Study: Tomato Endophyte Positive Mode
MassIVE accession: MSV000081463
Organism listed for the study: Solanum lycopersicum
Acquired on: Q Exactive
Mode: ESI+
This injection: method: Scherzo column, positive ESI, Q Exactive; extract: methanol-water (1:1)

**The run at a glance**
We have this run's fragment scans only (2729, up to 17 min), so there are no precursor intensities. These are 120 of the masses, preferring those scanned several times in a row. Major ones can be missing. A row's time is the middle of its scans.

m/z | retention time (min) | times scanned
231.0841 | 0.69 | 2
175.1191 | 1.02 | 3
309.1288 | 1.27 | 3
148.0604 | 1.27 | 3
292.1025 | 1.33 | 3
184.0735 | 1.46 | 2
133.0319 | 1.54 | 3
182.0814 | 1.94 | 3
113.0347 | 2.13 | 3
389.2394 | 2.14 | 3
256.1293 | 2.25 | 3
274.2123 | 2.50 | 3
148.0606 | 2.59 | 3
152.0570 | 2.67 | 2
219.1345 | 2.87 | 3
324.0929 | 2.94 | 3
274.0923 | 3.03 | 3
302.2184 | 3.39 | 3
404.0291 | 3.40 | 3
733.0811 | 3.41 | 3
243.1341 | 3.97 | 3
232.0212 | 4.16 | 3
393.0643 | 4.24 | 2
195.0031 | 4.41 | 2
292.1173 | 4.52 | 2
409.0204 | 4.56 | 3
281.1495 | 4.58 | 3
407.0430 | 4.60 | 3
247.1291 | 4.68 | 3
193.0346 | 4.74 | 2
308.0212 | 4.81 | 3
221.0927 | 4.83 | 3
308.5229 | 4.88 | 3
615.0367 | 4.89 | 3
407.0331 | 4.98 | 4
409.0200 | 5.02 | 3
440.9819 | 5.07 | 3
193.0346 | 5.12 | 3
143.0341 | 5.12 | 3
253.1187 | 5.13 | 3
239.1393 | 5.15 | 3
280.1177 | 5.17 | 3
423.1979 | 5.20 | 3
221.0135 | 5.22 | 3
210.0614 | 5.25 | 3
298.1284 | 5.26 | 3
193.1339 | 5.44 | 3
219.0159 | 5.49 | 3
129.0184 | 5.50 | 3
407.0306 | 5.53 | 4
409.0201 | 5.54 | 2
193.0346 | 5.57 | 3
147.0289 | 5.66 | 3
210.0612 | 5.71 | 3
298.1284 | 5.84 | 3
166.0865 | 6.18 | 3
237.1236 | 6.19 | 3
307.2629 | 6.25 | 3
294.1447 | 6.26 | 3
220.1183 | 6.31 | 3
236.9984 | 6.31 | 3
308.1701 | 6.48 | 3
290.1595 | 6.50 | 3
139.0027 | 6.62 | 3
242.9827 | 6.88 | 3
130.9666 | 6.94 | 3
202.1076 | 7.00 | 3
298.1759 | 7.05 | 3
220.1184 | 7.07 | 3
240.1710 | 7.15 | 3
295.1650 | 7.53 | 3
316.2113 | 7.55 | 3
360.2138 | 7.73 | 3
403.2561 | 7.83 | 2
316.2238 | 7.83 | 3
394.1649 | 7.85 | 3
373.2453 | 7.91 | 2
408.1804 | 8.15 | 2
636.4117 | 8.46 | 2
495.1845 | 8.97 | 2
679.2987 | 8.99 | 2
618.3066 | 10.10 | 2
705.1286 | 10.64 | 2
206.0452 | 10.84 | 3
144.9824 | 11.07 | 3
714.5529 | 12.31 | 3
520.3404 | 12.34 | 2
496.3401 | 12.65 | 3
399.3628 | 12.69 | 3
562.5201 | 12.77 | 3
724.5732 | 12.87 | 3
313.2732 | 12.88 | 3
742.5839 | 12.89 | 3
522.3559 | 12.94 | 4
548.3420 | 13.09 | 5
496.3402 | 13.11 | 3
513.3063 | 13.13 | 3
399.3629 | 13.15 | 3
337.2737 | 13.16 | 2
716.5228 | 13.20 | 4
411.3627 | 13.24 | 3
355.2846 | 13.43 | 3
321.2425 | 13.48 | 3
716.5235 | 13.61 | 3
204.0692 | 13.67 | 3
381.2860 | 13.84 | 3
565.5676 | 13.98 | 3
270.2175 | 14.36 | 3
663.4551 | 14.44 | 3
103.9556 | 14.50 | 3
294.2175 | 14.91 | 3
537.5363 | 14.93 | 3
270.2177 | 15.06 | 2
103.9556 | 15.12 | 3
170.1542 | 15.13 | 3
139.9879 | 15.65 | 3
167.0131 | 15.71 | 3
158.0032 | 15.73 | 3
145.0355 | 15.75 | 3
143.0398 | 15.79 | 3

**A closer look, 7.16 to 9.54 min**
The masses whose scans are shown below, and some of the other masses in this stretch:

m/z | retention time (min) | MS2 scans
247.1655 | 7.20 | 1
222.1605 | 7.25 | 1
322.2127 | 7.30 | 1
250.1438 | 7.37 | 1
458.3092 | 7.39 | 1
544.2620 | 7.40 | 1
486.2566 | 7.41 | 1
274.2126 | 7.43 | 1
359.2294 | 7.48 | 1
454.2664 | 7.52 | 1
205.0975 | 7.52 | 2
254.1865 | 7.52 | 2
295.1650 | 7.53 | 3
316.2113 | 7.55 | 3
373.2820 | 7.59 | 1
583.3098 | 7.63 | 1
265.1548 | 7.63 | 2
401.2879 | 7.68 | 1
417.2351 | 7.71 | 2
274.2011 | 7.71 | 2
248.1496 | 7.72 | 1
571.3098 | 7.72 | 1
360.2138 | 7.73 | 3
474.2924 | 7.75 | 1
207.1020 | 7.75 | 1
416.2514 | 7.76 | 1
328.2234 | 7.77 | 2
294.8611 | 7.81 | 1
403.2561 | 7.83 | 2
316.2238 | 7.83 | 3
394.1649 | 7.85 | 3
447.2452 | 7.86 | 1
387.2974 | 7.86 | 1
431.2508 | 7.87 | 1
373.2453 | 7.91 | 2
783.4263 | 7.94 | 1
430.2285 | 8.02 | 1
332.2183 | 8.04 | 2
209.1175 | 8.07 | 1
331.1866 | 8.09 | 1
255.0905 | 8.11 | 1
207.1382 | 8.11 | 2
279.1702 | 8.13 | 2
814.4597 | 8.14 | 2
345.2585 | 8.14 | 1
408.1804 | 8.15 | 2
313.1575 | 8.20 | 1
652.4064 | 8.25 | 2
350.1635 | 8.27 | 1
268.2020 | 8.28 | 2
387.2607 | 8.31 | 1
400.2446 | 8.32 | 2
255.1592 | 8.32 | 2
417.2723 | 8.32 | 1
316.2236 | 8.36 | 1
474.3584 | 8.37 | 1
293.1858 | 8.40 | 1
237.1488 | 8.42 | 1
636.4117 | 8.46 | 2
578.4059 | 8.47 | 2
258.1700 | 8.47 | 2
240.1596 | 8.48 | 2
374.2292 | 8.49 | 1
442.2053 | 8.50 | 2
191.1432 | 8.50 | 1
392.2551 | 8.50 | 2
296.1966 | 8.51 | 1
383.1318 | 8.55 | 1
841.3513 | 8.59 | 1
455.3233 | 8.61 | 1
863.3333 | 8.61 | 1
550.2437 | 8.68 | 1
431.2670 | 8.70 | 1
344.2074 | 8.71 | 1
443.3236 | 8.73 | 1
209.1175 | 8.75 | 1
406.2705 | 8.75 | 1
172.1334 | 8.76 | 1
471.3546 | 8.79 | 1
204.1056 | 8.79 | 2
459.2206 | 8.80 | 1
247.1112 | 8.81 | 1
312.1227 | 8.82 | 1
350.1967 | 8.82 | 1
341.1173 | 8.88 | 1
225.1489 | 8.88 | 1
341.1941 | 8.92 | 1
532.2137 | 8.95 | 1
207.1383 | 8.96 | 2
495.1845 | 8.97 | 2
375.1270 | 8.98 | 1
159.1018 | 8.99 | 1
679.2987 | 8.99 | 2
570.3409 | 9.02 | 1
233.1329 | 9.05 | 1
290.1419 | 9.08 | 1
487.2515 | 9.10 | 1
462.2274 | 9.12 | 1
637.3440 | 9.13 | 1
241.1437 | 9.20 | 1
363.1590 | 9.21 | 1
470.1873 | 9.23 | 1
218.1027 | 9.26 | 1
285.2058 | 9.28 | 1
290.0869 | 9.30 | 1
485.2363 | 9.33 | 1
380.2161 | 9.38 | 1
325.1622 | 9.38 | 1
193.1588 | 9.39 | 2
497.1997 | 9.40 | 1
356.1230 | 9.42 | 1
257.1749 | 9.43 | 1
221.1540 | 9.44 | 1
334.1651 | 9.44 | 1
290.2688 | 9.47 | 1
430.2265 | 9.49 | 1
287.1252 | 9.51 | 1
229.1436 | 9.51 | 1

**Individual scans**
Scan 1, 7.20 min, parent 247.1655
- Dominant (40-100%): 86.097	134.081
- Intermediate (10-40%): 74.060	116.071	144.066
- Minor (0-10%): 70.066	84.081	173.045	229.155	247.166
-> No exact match. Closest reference: Leu-Glu, CC(C)CC(N)C(=O)NC(CCC(=O)O)C(=O)O ([M+H]+ 261.1445), shifted by -13.9793 (+H2 -O). Likely C11H22N2O4, observed as [M+H]+. Reads as a carbonyl reduced to CH2. The formula is firmer than the structure.
Fragment ions: 247.166 = C11H23N2O4+ (precursor); 229.155 = C11H21N2O3+ loss of H2O; 134.081 = C5H12NO3+ loss of C6H11NO; 116.071 = C5H10NO2+ loss of C6H13NO2; 86.097 = C5H12N+ loss of C6H11NO4; 84.081 = C5H10N+ loss of C6H13NO4; 70.066 = C4H8N+ loss of C7H15NO4

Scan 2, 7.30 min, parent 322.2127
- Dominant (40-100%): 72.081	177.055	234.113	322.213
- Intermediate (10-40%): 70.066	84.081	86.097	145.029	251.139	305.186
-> Ion C17H28N3O3+, likely [M+H]+ of C17H27N3O3; structure open.
Structure candidates for C17H27N3O3 [M+H]+, most likely first: COc1cc(C=CC(=O)NCCCNCCCCN)ccc1O (in silico) (0.18); COc1cc(C=CC(=O)NCCCCNCCCN)ccc1O (0.16); not listed (0.66)
Fragment ions: 322.213 = C17H28N3O3+ (precursor); 305.186 = C17H25N2O3+ loss of NH3; 251.139 = C13H19N2O3+ loss of C4H9N; 234.113 = C13H16NO3+ loss of C4H12N2; 177.055 = C10H9O3+ loss of C7H19N3; 145.029 = C9H5O2+; 86.097 = C5H12N+; 84.081 = C5H10N+; 72.081 = C4H10N+; 70.066 = C4H8N+

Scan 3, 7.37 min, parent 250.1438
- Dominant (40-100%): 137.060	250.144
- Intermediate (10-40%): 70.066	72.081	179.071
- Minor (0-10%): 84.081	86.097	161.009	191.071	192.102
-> The ion is C14H20NO3+.
Fragment ions: 250.144 = C14H20NO3+ (precursor); 192.102 = C11H14NO2+ loss of C3H6O; 179.071 = C10H11O3+ loss of C4H9N; 137.060 = C8H9O2+ loss of C6H11NO; 86.097 = C5H12N+ loss of C9H8O3; 84.081 = C5H10N+ loss of C9H10O3; 72.081 = C4H10N+ loss of C10H10O3; 70.066 = C4H8N+ loss of C10H12O3

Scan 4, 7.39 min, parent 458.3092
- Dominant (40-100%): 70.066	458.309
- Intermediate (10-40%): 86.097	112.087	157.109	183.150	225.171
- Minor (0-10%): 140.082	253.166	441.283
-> Ion C20H40N7O5+, likely [M+H]+ of C20H39N7O5; structure open. Class: Polypeptides.
Fragment ions: 458.309 = C20H40N7O5+ (precursor); 441.283 = C20H37N6O5+ loss of NH3; 253.166 = C12H21N4O2+; 225.171 = C11H21N4O+; 183.150 = C10H19N2O+; 157.109 = C6H13N4O+; 140.082 = C6H10N3O+; 112.087 = C5H10N3+; 86.097 = C5H12N+; 70.066 = C4H8N+

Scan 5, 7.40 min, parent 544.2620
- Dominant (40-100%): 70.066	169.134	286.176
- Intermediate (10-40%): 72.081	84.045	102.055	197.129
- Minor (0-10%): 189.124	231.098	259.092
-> Ion C23H38N5O10+, likely [M+H]+ of C23H37N5O10; structure open.
Structure candidates for C23H37N5O10 [M+H]+, most likely first: CC(NC(=O)C(NC(=O)C1CCCN1C(=O)C(CCC(=O)O)NC(=O)C(N)CCC(=O)O)C(C)C)C(=O)O (in silico) (0.12); not listed (0.88)
Fragment ions: 286.176 = C13H24N3O4+; 259.092 = C10H15N2O6+; 231.098 = C9H15N2O5+; 197.129 = C10H17N2O2+; 189.124 = C8H17N2O3+; 169.134 = C9H17N2O+; 102.055 = C4H8NO2+; 84.045 = C4H6NO+; 72.081 = C4H10N+; 70.066 = C4H8N+

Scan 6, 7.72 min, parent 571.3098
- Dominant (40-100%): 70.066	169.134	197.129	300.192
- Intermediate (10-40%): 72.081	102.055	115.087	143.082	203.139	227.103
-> Fragments with one fitting formula: 169.134 C9H17N2O+, 143.082 C6H11N2O2+, 115.087 C5H11N2O+, 102.055 C4H8NO2+, 72.081 C4H10N+, 70.066 C4H8N+. Possible markers: 70.066 (proline immonium). Candidate ion formulas, none certain: C25H43N6O9+ 0.24. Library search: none.

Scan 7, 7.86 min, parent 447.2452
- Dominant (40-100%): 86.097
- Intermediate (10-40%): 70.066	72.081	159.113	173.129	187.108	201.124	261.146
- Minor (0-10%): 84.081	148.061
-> Fragments with one fitting formula: 173.129 C8H17N2O2+, 159.113 C7H15N2O2+, 86.097 C5H12N+, 84.081 C5H10N+, 72.081 C4H10N+, 70.066 C4H8N+. Possible markers: 86.097 (leucine or isoleucine immonium). Candidate ion formulas, none certain: C19H35N4O8+ 0.23. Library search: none.

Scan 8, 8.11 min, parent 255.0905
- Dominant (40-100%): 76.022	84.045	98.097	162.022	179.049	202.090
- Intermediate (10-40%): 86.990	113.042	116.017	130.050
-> Fragments with one fitting formula: 98.097 C6H12N+, 84.045 C4H6NO+. Possible markers: 84.045 (glutamate or glutamine fragment). No formula scored well. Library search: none.

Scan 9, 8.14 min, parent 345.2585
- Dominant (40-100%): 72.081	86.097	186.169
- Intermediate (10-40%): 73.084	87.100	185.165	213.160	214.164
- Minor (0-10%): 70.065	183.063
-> Fragments with one fitting formula: 86.097 C5H12N+, 72.081 C4H10N+, 70.065 C4H8N+. Possible markers: 86.097 (leucine or isoleucine immonium). No formula scored well. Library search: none.

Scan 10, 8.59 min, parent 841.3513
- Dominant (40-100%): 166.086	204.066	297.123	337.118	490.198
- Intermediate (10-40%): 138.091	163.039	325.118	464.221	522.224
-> [M+H]+ of C41H52N4O15; a weak lead is COC(=O)C1C(=O)c2c([nH]c(Cc3[nH]c(C=O)c(C)c3CCOC3OC(CO)C(O)C(O)C3O)c2C)C1c1[nH]c(CC2NC(=O)C(C(O)CO)=C2C)c(C)c1CCC(=O)O or something close to it. Class: Tetrapyrroles and derivatives.
Fragment ions: 522.224 = C28H32N3O7+; 490.198 = C27H28N3O6+; 337.118 = C19H17N2O4+; 325.118 = C18H17N2O4+; 297.123 = C17H17N2O3+; 204.066 = C11H10NO3+; 166.086 = C9H12NO2+; 163.039 = C9H7O3+; 138.091 = C8H12NO+

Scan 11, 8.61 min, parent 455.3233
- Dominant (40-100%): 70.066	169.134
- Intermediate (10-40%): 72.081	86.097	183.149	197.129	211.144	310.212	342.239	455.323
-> Ion C23H43N4O5+, likely [M+H]+ of C23H42N4O5; structure open. Class: Polypeptides.
Fragment ions: 455.323 = C23H43N4O5+ (precursor); 342.239 = C17H32N3O4+ loss of C6H11NO; 310.212 = C16H28N3O3+ loss of C7H15NO2; 211.144 = C11H19N2O2+; 197.129 = C10H17N2O2+; 183.149 = C10H19N2O+; 169.134 = C9H17N2O+; 86.097 = C5H12N+; 72.081 = C4H10N+; 70.066 = C4H8N+

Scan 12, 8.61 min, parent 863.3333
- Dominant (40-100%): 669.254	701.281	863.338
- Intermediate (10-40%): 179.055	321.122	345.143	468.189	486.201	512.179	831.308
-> Elutes with scan 10, and the two masses fit one molecule, C41H52N4O15, as [M+H]+ there and [M+Na]+ here. That would make the ion C41H52N4NaO15+.
Structure candidates for C41H52N4O15 [M+Na]+, most likely first: COC(=O)C1C(=O)c2c([nH]c(Cc3[nH]c(C=O)c(C)c3CCOC3OC(CO)C(O)C(O)C3O)c2C)C1c1[nH]c(CC2NC(=O)C(C(O)CO)=C2C)c(C)c1CCC(=O)O (0.20); COC(=O)C1C(=O)c2c([nH]c(Cc3[nH]c(C=O)c(C)c3CCO)c2C)C1c1[nH]c(CC2NC(=O)C(C(O)CO)=C2C)c(C)c1CCC(=O)OC1OC(CO)C(O)C(O)C1O (in silico) (0.06); not listed (0.74)
Fragment ions: 863.338 = C41H52N4NaO15+ (precursor); 831.308 = C40H48N4NaO14+ loss of CH4O; 701.281 = C35H42N4NaO10+ loss of C6H10O5; 486.201 = C26H29N3NaO5+; 468.189 = C26H27N3NaO4+; 345.143 = C16H22N2NaO5+; 321.122 = C17H18N2NaO3+; 179.055 = C6H11O6+

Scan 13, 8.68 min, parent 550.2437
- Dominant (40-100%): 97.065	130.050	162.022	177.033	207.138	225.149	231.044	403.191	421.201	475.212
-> Ion C23H40N3O10S+, likely [M+H]+ of C23H39N3O10S; structure open.
Fragment ions: 475.212 = C21H35N2O8S+ loss of C2H5NO2; 421.201 = C18H33N2O7S+ loss of C5H7NO3; 403.191 = C18H31N2O6S+ loss of C5H9NO4; 225.149 = C13H21O3+; 207.138 = C13H19O2+; 162.022 = C5H8NO3S+; 130.050 = C5H8NO3+; 97.065 = C6H9O+

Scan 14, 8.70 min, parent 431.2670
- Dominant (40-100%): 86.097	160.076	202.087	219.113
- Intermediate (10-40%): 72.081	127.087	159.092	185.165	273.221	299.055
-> Ion C23H35N4O4+, likely [M+H]+ of C23H34N4O4; structure open.
Structure candidates for C23H34N4O4 [M+H]+, most likely first: COC(=O)C(Cc1c[nH]c2ccccc12)NC(=O)C(CC(C)C)NC(=O)C(N)C(C)C (0.23); COC(=O)C(Cc1c[nH]c2ccccc12)NC(=O)C(NC(=O)C(N)CC(C)C)C(C)C (in silico) (0.09); not listed (0.68)
Fragment ions: 273.221 = C19H29O+ loss of C4H6N4O3; 219.113 = C12H15N2O2+; 202.087 = C12H12NO2+; 185.165 = C10H21N2O+; 160.076 = C10H10NO+; 159.092 = C10H11N2+; 127.087 = C6H11N2O+; 86.097 = C5H12N+; 72.081 = C4H10N+

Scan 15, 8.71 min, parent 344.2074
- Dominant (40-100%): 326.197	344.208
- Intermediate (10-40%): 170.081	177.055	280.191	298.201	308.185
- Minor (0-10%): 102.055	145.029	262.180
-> Ion C17H30NO6+, likely [M+H]+ of C17H29NO6; structure open.
Fragment ions: 344.208 = C17H30NO6+ (precursor); 326.197 = C17H28NO5+ loss of H2O; 308.185 = C17H26NO4+ loss of 2 H2O; 298.201 = C16H28NO4+ loss of CH2O2; 280.191 = C16H26NO3+ loss of CH2O2 + H2O; 262.180 = C16H24NO2+; 177.055 = C10H9O3+; 170.081 = C8H12NO3+ loss of C9H18O3; 145.029 = C9H5O2+; 102.055 = C4H8NO2+

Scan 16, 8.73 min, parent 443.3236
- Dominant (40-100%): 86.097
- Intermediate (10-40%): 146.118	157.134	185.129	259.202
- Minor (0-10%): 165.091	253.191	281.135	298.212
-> Ion C22H43N4O5+, likely [M+H]+ of C22H42N4O5; structure open.
Fragment ions: 298.212 = C15H28N3O3+ loss of C7H15NO2; 259.202 = C13H27N2O3+ loss of C9H16N2O2; 185.129 = C9H17N2O2+; 157.134 = C8H17N2O+; 146.118 = C7H16NO2+; 86.097 = C5H12N+

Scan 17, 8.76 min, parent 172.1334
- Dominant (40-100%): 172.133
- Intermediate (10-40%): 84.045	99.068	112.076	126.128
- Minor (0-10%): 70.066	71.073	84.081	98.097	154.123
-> Ion C9H18NO2+, likely [M+H]+ of C9H17NO2; structure open.
Fragment ions: 172.133 = C9H18NO2+ (precursor); 154.123 = C9H16NO+ loss of H2O; 126.128 = C8H16N+ loss of CH2O2; 112.076 = C6H10NO+ loss of C3H8O; 98.097 = C6H12N+ loss of C3H6O2; 84.081 = C5H10N+ loss of C4H8O2; 84.045 = C4H6NO+ loss of C5H12O; 70.066 = C4H8N+ loss of C5H10O2

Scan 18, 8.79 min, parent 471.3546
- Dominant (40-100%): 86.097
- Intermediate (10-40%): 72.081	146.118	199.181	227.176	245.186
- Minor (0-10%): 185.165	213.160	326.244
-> Ion C24H47N4O5+, likely [M+H]+ of C24H46N4O5; structure open. Class: Polypeptides.
Fragment ions: 326.244 = C17H32N3O3+ loss of C7H15NO2; 245.186 = C12H25N2O3+; 227.176 = C12H23N2O2+; 199.181 = C11H23N2O+; 185.165 = C10H21N2O+; 146.118 = C7H16NO2+; 86.097 = C5H12N+; 72.081 = C4H10N+

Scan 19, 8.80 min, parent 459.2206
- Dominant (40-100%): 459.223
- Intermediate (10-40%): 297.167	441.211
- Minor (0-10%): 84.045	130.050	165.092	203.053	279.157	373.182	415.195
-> Ion C20H36NaO10+, likely [M+Na]+ of C20H36O10; structure open.
Fragment ions: 459.223 = C20H36NaO10+ (precursor); 441.211 = C20H34NaO9+ loss of H2O; 373.182 = C16H30NaO8+ loss of C4H6O2; 297.167 = C14H26NaO5+ loss of C6H10O5; 279.157 = C14H24NaO4+ loss of C6H12O6; 203.053 = C6H12NaO6+; 165.092 = C10H13O2+

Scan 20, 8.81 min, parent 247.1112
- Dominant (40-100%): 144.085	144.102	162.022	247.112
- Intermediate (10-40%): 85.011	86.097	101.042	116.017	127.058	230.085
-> Ion C10H19N2O3S+, likely [M+H]+ of C10H18N2O3S; structure open.
Structure candidates for C10H18N2O3S [M+H]+, most likely first: CC(C)CC1NC(C(=O)NCC(=O)O)CS1 (0.41); CCCCC1NC(C(=O)NCC(=O)O)CS1 (in silico) (0.03); not listed (0.56)
Fragment ions: 247.112 = C10H19N2O3S+ (precursor); 230.085 = C10H16NO3S+ loss of NH3; 162.022 = C5H8NO3S+ loss of C5H11N; 144.102 = C7H14NO2+ loss of C3H5NOS; 144.085 = C7H14NS+ loss of C3H5NO3; 127.058 = C7H11S+ loss of C3H8N2O3; 116.017 = C4H6NOS+ loss of C6H13NO2; 101.042 = C5H9S+ loss of C5H10N2O3; 86.097 = C5H12N+ loss of C5H7NO3S; 85.011 = C4H5S+ loss of C6H14N2O3

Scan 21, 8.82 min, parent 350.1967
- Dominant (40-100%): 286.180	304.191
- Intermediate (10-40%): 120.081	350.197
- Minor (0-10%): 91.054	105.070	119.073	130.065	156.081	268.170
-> Ion C19H28NO5+, likely [M+H]+ of C19H27NO5; structure open. Class: Carboxylic acids and derivatives.
Fragment ions: 350.197 = C19H28NO5+ (precursor); 304.191 = C18H26NO3+ loss of CH2O2; 286.180 = C18H24NO2+ loss of CH2O2 + H2O; 268.170 = C18H22NO+; 156.081 = C11H10N+ loss of C8H18O5; 130.065 = C9H8N+; 120.081 = C8H10N+; 105.070 = C8H9+; 91.054 = C7H7+

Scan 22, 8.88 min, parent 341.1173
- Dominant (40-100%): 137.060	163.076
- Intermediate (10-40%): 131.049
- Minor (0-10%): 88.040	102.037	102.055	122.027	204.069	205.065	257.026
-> Candidate ion formulas, none certain: C15H21N2O5S+ 0.56. The first would be C15H20N2O5S as [M+H]+. If C15H21N2O5S+: fragments: 205.065 C7H13N2O3S+, 204.069 C8H14NO3S+, 163.076 C10H11O2+, 137.060 C8H9O2+, 131.049 C9H7O+, 122.027 C3H8NO2S+, 102.055 C4H8NO2+, 102.037 C4H8NS+, 88.040 C3H6NO2+. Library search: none.

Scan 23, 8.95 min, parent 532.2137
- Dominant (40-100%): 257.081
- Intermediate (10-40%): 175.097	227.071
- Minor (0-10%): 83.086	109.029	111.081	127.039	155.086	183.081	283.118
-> Fragments with one fitting formula: 155.086 C12H11+, 127.039 C6H7O3+, 83.086 C6H11+. No formula scored well. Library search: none.

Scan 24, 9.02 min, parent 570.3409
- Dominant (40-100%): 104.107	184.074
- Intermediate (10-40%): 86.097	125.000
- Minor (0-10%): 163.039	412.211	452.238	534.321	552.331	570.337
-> A weak lead: LPC 18:1;O3, C26H52NO10P, [M+H]+.
Fragment ions: 570.337 = C26H53NO10P+ (precursor); 552.331 = C26H51NO9P+ loss of H2O; 534.321 = C26H49NO8P+ loss of 2 H2O; 412.211 = C17H35NO8P+ loss of C9H18O2; 184.074 = C5H15NO4P+; 163.039 = C9H7O3+; 125.000 = C2H6O4P+; 104.107 = C5H14NO+; 86.097 = C5H12N+

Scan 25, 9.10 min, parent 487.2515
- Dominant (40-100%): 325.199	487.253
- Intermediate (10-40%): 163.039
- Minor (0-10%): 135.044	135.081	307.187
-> Ion C22H40NaO10+, likely [M+Na]+ of C22H40O10; structure open.
Fragment ions: 487.253 = C22H40NaO10+ (precursor); 325.199 = C16H30NaO5+ loss of C6H10O5; 163.039 = C9H7O3+; 135.081 = C9H11O+

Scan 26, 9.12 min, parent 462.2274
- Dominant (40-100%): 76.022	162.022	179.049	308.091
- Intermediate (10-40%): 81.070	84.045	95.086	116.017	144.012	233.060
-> [M+H]+ of C20H35N3O7S; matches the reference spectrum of O=C(CCC(NC(=O)CCCCCCCCC)C(=O)O)NC(CS)C(=O)NCC(=O)O.
Fragment ions: 308.091 = C10H18N3O6S+ (*NC(CCC(=O)NC(CS)C(=O)NCC(=O)O)C(=O)O); 162.022 = C5H8NO3S+ (*C(CS)C(=O)NCC(=O)O); 144.012 = C5H6NO2S+; 116.017 = C4H6NOS+; 95.086 = C7H11+; 84.045 = C4H6NO+; 81.070 = C6H9+; 76.022 = C2H6NS+

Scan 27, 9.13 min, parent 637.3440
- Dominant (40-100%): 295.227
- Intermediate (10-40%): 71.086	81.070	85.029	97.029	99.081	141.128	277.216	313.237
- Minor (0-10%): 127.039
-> The ion is C30H53O14+.
Fragment ions: 313.237 = C18H33O4+; 295.227 = C18H31O3+; 277.216 = C18H29O2+; 141.128 = C9H17O+; 127.039 = C6H7O3+; 99.081 = C6H11O+; 97.029 = C5H5O2+; 85.029 = C4H5O2+; 81.070 = C6H9+; 71.086 = C5H11+

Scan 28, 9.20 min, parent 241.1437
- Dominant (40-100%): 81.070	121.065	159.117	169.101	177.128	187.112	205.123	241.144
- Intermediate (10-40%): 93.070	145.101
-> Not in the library, but it fragments like Isolactarorufin (CC1(C)CC2C(C1)C(C)(O)C13CC1(COC3=O)C2O) offset by -26.0157 = -C2H2. Likely C13H20O4, observed as [M+H]+. Treat the relationship as a lead only.
Fragment ions: 241.144 = C13H21O4+ (precursor); 205.123 = C13H17O2+ loss of 2 H2O; 187.112 = C13H15O+ loss of 3 H2O; 177.128 = C12H17O+ loss of CH2O2 + H2O; 169.101 = C13H13+; 159.117 = C12H15+; 145.101 = C11H13+; 121.065 = C8H9O+ loss of C5H12O3; 93.070 = C7H9+ loss of C6H12O4; 81.070 = C6H9+ loss of C7H12O4

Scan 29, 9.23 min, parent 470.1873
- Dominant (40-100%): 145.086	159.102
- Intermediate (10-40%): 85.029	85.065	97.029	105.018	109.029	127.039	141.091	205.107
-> The ion is C18H32NO13+.
Fragment ions: 205.107 = C9H17O5+; 159.102 = C8H15O3+; 145.086 = C7H13O3+; 141.091 = C8H13O2+; 127.039 = C6H7O3+; 109.029 = C6H5O2+; 105.018 = C3H5O4+; 97.029 = C5H5O2+; 85.065 = C5H9O+; 85.029 = C4H5O2+

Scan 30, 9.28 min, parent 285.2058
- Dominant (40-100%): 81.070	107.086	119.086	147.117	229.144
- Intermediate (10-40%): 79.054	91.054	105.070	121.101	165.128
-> Best ion formula, uncertain: C16H29O4+.
Fragment ions: 229.144 = C12H21O4+ loss of C4H8; 165.128 = C11H17O+ loss of C5H12O3; 147.117 = C11H15+; 121.101 = C9H13+ loss of C7H16O4; 119.086 = C9H11+; 107.086 = C8H11+ loss of C8H18O4; 105.070 = C8H9+; 91.054 = C7H7+; 81.070 = C6H9+; 79.054 = C6H7+

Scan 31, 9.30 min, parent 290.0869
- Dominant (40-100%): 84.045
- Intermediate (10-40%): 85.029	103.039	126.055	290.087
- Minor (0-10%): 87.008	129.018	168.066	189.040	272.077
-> The ion is C11H16NO8+.
Fragment ions: 290.087 = C11H16NO8+ (precursor); 272.077 = C11H14NO7+ loss of H2O; 189.040 = C7H9O6+ loss of C4H7NO2; 168.066 = C8H10NO3+ loss of C3H6O5; 129.018 = C5H5O4+ loss of C6H11NO4; 126.055 = C6H8NO2+ loss of C5H8O6; 103.039 = C4H7O3+ loss of C7H9NO5; 87.008 = C3H3O3+; 85.029 = C4H5O2+; 84.045 = C4H6NO+

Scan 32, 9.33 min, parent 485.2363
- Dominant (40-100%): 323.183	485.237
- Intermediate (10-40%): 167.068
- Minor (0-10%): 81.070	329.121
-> Ion C22H38NaO10+, likely [M+Na]+ of C22H38O10; structure open.
Fragment ions: 485.237 = C22H38NaO10+ (precursor); 329.121 = C13H22NaO8+ loss of C9H16O2; 323.183 = C16H28NaO5+ loss of C6H10O5; 167.068 = C7H12NaO3+

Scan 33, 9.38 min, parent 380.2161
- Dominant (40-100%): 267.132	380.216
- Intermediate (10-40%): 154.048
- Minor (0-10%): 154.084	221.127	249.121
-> Ion C17H31N3NaO5+, likely [M+Na]+ of C17H31N3O5; structure open.
Fragment ions: 380.216 = C17H31N3NaO5+ (precursor); 267.132 = C11H20N2NaO4+ loss of C6H11NO; 221.127 = C10H18N2NaO2+ loss of C7H13NO3; 154.084 = C6H13NNaO2+; 154.048 = C5H9NNaO3+

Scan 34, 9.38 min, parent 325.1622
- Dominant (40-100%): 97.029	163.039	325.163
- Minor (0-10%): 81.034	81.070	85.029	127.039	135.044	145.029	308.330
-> The ion is C15H26NaO6+. Another ion of the same compound would help confirm this.
Fragment ions: 325.163 = C15H26NaO6+ (precursor); 163.039 = C9H7O3+; 145.029 = C9H5O2+; 135.044 = C8H7O2+; 127.039 = C6H7O3+ loss of C9H19NaO3; 97.029 = C5H5O2+; 85.029 = C4H5O2+; 81.070 = C6H9+; 81.034 = C5H5O+

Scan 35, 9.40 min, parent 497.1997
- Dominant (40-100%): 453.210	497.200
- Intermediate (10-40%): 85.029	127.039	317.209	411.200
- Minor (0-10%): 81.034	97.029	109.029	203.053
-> Ion C22H34NaO11+, likely [M+Na]+ of C22H34O11; structure open.
Fragment ions: 497.200 = C22H34NaO11+ (precursor); 453.210 = C21H34NaO9+ loss of CO2; 411.200 = C19H32NaO8+ loss of C3H2O3; 317.209 = C18H30NaO3+ loss of C4H4O8; 203.053 = C6H12NaO6+; 127.039 = C6H7O3+; 109.029 = C6H5O2+; 97.029 = C5H5O2+; 85.029 = C4H5O2+; 81.034 = C5H5O+

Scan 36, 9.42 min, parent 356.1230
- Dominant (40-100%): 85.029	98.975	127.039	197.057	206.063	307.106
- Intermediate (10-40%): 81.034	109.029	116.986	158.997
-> Fragments with one fitting formula: 127.039 C6H7O3+, 109.029 C6H5O2+, 85.029 C4H5O2+, 81.034 C5H5O+. No formula scored well. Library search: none.

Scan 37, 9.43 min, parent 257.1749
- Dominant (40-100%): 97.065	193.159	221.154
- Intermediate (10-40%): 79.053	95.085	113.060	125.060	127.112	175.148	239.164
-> The ion is C14H25O4+.
Fragment ions: 239.164 = C14H23O3+ loss of H2O; 221.154 = C14H21O2+ loss of 2 H2O; 193.159 = C13H21O+ loss of CH2O2 + H2O; 175.148 = C13H19+; 127.112 = C8H15O+ loss of C6H10O3; 125.060 = C7H9O2+ loss of C7H16O2; 113.060 = C6H9O2+ loss of C8H16O2; 97.065 = C6H9O+ loss of C8H16O3; 79.053 = C6H7+ loss of C8H18O4

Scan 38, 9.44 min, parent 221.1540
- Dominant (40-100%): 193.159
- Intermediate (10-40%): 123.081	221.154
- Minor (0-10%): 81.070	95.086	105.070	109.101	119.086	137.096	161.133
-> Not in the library, but it fragments like Safranal (CC1=C(C=O)C(C)(C)CC=C1) offset by +70.0419 = +C4H6O. Likely C14H20O2, observed as [M+H]+. The scaffold is a hypothesis.
Fragment ions: 221.154 = C14H21O2+ (precursor); 193.159 = C13H21O+ loss of CO; 137.096 = C9H13O+ loss of C5H8O; 123.081 = C8H11O+ loss of C6H10O; 109.101 = C8H13+ loss of C6H8O2; 105.070 = C8H9+ loss of C6H12O2; 95.086 = C7H11+ loss of C7H10O2; 81.070 = C6H9+ loss of C8H12O2

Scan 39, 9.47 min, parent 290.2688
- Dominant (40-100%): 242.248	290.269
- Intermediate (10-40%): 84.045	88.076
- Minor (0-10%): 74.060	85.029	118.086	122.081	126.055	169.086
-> Best ion formula, uncertain: C16H36NO3+.
Structure candidates for C16H36NO3 [M]+, most likely first: dodecyl-hydroxy-bis(2-hydroxyethyl)azanium, CCCCCCCCCCCC[N+](O)(CCO)CCO (0.43); not listed (0.57)
Fragment ions: 290.269 = C16H36NO3+ (precursor); 242.248 = C15H32NO+ loss of CH4O2; 122.081 = C4H12NO3+ loss of C12H24; 118.086 = C5H12NO2+ loss of C11H24O; 88.076 = C4H10NO+; 85.029 = C4H5O2+; 84.045 = C4H6NO+; 74.060 = C3H8NO+

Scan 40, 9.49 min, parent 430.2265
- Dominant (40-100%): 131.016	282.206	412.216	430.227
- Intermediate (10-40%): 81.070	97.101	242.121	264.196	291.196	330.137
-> Ion C21H36NO6S+, likely [M+H]+ of C21H35NO6S; structure open.
Fragment ions: 430.227 = C21H36NO6S+ (precursor); 412.216 = C21H34NO5S+ loss of H2O; 330.137 = C15H24NO5S+ loss of C6H12O; 291.196 = C18H27O3+ loss of C3H9NO3S; 282.206 = C16H28NO3+ loss of C5H8O3S; 264.196 = C16H26NO2+ loss of C5H10O4S; 242.121 = C12H20NO2S+ loss of C9H16O4; 131.016 = C5H7O2S+; 97.101 = C7H13+; 81.070 = C6H9+

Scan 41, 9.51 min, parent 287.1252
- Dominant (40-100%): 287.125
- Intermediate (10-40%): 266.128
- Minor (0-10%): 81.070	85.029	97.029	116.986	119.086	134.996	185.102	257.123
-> Ion C15H20NaO4+, likely [M+Na]+ of C15H20O4; structure open.
Fragment ions: 287.125 = C15H20NaO4+ (precursor); 119.086 = C9H11+ loss of C6H9NaO4; 97.029 = C5H5O2+ loss of C10H15NaO2; 85.029 = C4H5O2+; 81.070 = C6H9+

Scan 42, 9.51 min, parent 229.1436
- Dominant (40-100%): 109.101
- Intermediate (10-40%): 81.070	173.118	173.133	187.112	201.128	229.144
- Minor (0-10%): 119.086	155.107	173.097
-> Ion C12H21O4+, likely [M+H]+ of C12H20O4; structure open.
Fragment ions: 229.144 = C12H21O4+ (precursor); 173.118 = C9H17O3+ loss of C3H4O; 155.107 = C9H15O2+ loss of C3H6O2; 119.086 = C9H11+; 109.101 = C8H13+ loss of C4H8O4; 81.070 = C6H9+ loss of C6H12O4

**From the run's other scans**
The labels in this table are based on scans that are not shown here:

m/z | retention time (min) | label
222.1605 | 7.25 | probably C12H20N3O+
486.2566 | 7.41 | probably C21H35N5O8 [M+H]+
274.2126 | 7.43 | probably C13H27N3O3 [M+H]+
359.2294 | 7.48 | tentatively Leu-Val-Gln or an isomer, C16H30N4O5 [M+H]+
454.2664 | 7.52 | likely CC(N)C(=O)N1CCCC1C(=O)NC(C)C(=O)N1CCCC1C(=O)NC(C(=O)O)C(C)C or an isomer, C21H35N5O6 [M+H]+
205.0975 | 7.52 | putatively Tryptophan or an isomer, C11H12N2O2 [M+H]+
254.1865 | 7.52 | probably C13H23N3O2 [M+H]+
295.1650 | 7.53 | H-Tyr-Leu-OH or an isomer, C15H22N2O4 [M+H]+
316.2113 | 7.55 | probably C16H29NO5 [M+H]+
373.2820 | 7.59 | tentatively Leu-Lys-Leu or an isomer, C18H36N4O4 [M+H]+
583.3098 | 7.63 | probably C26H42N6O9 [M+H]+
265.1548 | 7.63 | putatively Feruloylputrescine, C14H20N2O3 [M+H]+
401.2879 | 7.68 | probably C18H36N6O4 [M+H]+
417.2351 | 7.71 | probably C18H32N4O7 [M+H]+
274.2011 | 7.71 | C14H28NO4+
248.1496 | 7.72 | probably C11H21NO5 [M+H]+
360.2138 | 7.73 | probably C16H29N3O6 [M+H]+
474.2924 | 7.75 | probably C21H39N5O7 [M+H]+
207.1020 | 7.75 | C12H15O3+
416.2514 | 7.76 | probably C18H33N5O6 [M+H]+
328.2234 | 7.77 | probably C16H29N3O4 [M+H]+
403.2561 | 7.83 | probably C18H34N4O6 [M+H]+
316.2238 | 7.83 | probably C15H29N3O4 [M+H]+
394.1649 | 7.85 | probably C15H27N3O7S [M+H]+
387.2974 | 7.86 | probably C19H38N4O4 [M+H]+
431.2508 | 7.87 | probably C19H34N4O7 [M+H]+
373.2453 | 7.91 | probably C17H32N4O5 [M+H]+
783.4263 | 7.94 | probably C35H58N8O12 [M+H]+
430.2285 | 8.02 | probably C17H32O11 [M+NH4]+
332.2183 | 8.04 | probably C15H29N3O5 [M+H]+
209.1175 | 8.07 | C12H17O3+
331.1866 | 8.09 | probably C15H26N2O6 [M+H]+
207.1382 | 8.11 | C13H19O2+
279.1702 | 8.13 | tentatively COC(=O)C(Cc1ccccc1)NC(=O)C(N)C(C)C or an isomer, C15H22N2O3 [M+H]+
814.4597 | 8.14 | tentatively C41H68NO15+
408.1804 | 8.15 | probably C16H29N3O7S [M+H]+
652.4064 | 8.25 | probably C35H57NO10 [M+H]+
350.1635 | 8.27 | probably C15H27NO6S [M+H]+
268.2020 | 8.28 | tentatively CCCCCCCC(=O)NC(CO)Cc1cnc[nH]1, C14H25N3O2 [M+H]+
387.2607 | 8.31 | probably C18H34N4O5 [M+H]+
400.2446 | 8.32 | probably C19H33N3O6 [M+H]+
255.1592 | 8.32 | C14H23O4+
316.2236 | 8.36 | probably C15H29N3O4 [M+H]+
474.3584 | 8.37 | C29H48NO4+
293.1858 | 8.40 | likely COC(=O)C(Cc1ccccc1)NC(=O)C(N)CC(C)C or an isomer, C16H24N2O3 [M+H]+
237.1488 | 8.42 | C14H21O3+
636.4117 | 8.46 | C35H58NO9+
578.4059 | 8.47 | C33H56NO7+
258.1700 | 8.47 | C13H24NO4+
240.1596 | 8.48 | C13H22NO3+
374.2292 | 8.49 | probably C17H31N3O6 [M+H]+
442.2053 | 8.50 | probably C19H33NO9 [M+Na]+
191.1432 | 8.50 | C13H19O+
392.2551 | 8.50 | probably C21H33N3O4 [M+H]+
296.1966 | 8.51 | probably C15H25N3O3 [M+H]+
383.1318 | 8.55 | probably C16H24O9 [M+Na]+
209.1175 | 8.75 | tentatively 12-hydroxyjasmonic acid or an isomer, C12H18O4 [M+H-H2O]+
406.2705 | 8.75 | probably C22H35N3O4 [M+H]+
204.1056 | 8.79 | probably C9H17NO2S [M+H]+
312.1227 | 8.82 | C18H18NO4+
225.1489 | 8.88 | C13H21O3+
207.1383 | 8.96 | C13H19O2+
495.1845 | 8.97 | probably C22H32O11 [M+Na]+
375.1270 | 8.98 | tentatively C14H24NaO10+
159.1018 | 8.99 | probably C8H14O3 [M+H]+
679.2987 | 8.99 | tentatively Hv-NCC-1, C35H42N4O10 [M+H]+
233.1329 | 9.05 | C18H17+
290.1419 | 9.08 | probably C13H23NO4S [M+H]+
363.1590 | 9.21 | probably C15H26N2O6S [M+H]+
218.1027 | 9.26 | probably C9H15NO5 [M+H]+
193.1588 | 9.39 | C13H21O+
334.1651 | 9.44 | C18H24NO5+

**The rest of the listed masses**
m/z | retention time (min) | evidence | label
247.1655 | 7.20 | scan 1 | probably C11H22N2O4 [M+H]+
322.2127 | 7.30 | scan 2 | probably C17H27N3O3 [M+H]+
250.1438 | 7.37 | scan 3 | C14H20NO3+
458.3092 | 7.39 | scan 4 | probably C20H39N7O5 [M+H]+
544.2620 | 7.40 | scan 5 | probably C23H37N5O10 [M+H]+
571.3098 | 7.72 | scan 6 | unknown
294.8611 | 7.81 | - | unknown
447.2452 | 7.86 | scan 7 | unknown
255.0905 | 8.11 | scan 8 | unknown
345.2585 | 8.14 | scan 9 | unknown
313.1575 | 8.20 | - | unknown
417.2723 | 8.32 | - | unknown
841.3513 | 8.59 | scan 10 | tentatively COC(=O)C1C(=O)c2c([nH]c(Cc3[nH]c(C=O)c(C)c3CCOC3OC(CO)C(O)C(O)C3O)c2C)C1c1[nH]c(CC2NC(=O)C(C(O)CO)=C2C)c(C)c1CCC(=O)O or an isomer, C41H52N4O15 [M+H]+
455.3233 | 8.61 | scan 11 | probably C23H42N4O5 [M+H]+
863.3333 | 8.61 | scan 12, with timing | probably [M+Na]+ of the molecule that gives 841.3513 (C41H52N4O15)
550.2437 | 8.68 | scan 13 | probably C23H39N3O10S [M+H]+
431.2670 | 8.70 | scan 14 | probably C23H34N4O4 [M+H]+
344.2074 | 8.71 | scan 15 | probably C17H29NO6 [M+H]+
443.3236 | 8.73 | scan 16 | probably C22H42N4O5 [M+H]+
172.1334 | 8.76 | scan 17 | probably C9H17NO2 [M+H]+
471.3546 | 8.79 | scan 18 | probably C24H46N4O5 [M+H]+
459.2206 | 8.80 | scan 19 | probably C20H36O10 [M+Na]+
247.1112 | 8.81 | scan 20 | probably C10H18N2O3S [M+H]+
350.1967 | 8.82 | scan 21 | probably C19H27NO5 [M+H]+
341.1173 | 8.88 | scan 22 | unknown
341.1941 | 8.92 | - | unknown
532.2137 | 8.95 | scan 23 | unknown
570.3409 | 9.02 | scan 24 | tentatively LPC 18:1;O3, C26H52NO10P [M+H]+
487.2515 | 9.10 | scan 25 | probably C22H40O10 [M+Na]+
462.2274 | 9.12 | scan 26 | putatively CCCCCCCCCC(=O)NC(CCC(=O)NC(CS)C(=O)NCC(=O)O)C(=O)O, C20H35N3O7S [M+H]+
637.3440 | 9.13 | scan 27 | C30H53O14+
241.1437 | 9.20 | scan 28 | probably C13H20O4 [M+H]+
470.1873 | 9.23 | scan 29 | C18H32NO13+
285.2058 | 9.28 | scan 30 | tentatively C16H29O4+
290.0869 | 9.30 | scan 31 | C11H16NO8+
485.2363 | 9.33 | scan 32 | probably C22H38O10 [M+Na]+
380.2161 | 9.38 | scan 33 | probably C17H31N3O5 [M+Na]+
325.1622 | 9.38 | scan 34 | probably C15H26NaO6+
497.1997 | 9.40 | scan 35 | probably C22H34O11 [M+Na]+
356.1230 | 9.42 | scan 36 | unknown
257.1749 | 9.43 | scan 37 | C14H25O4+
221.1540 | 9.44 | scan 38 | probably C14H20O2 [M+H]+
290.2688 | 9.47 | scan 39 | tentatively C16H36NO3+
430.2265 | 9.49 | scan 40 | probably C21H35NO6S [M+H]+
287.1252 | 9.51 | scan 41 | probably C15H20O4 [M+Na]+
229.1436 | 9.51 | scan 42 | probably C12H20O4 [M+H]+

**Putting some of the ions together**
- At 8.59 min, 2 masses probably come from one molecule, tentatively COC(=O)C1C(=O)c2c([nH]c(Cc3[nH]c(C=O)c(C)c3CCOC3OC(CO)C(O)C(O)C3O)c2C)C1c1[nH]c(CC2NC(=O)C(C(O)CO)=C2C)c(C)c1CCC(=O)O or an isomer (C41H52N4O15): 841.3513 [M+H]+ and 863.3333 [M+Na]+.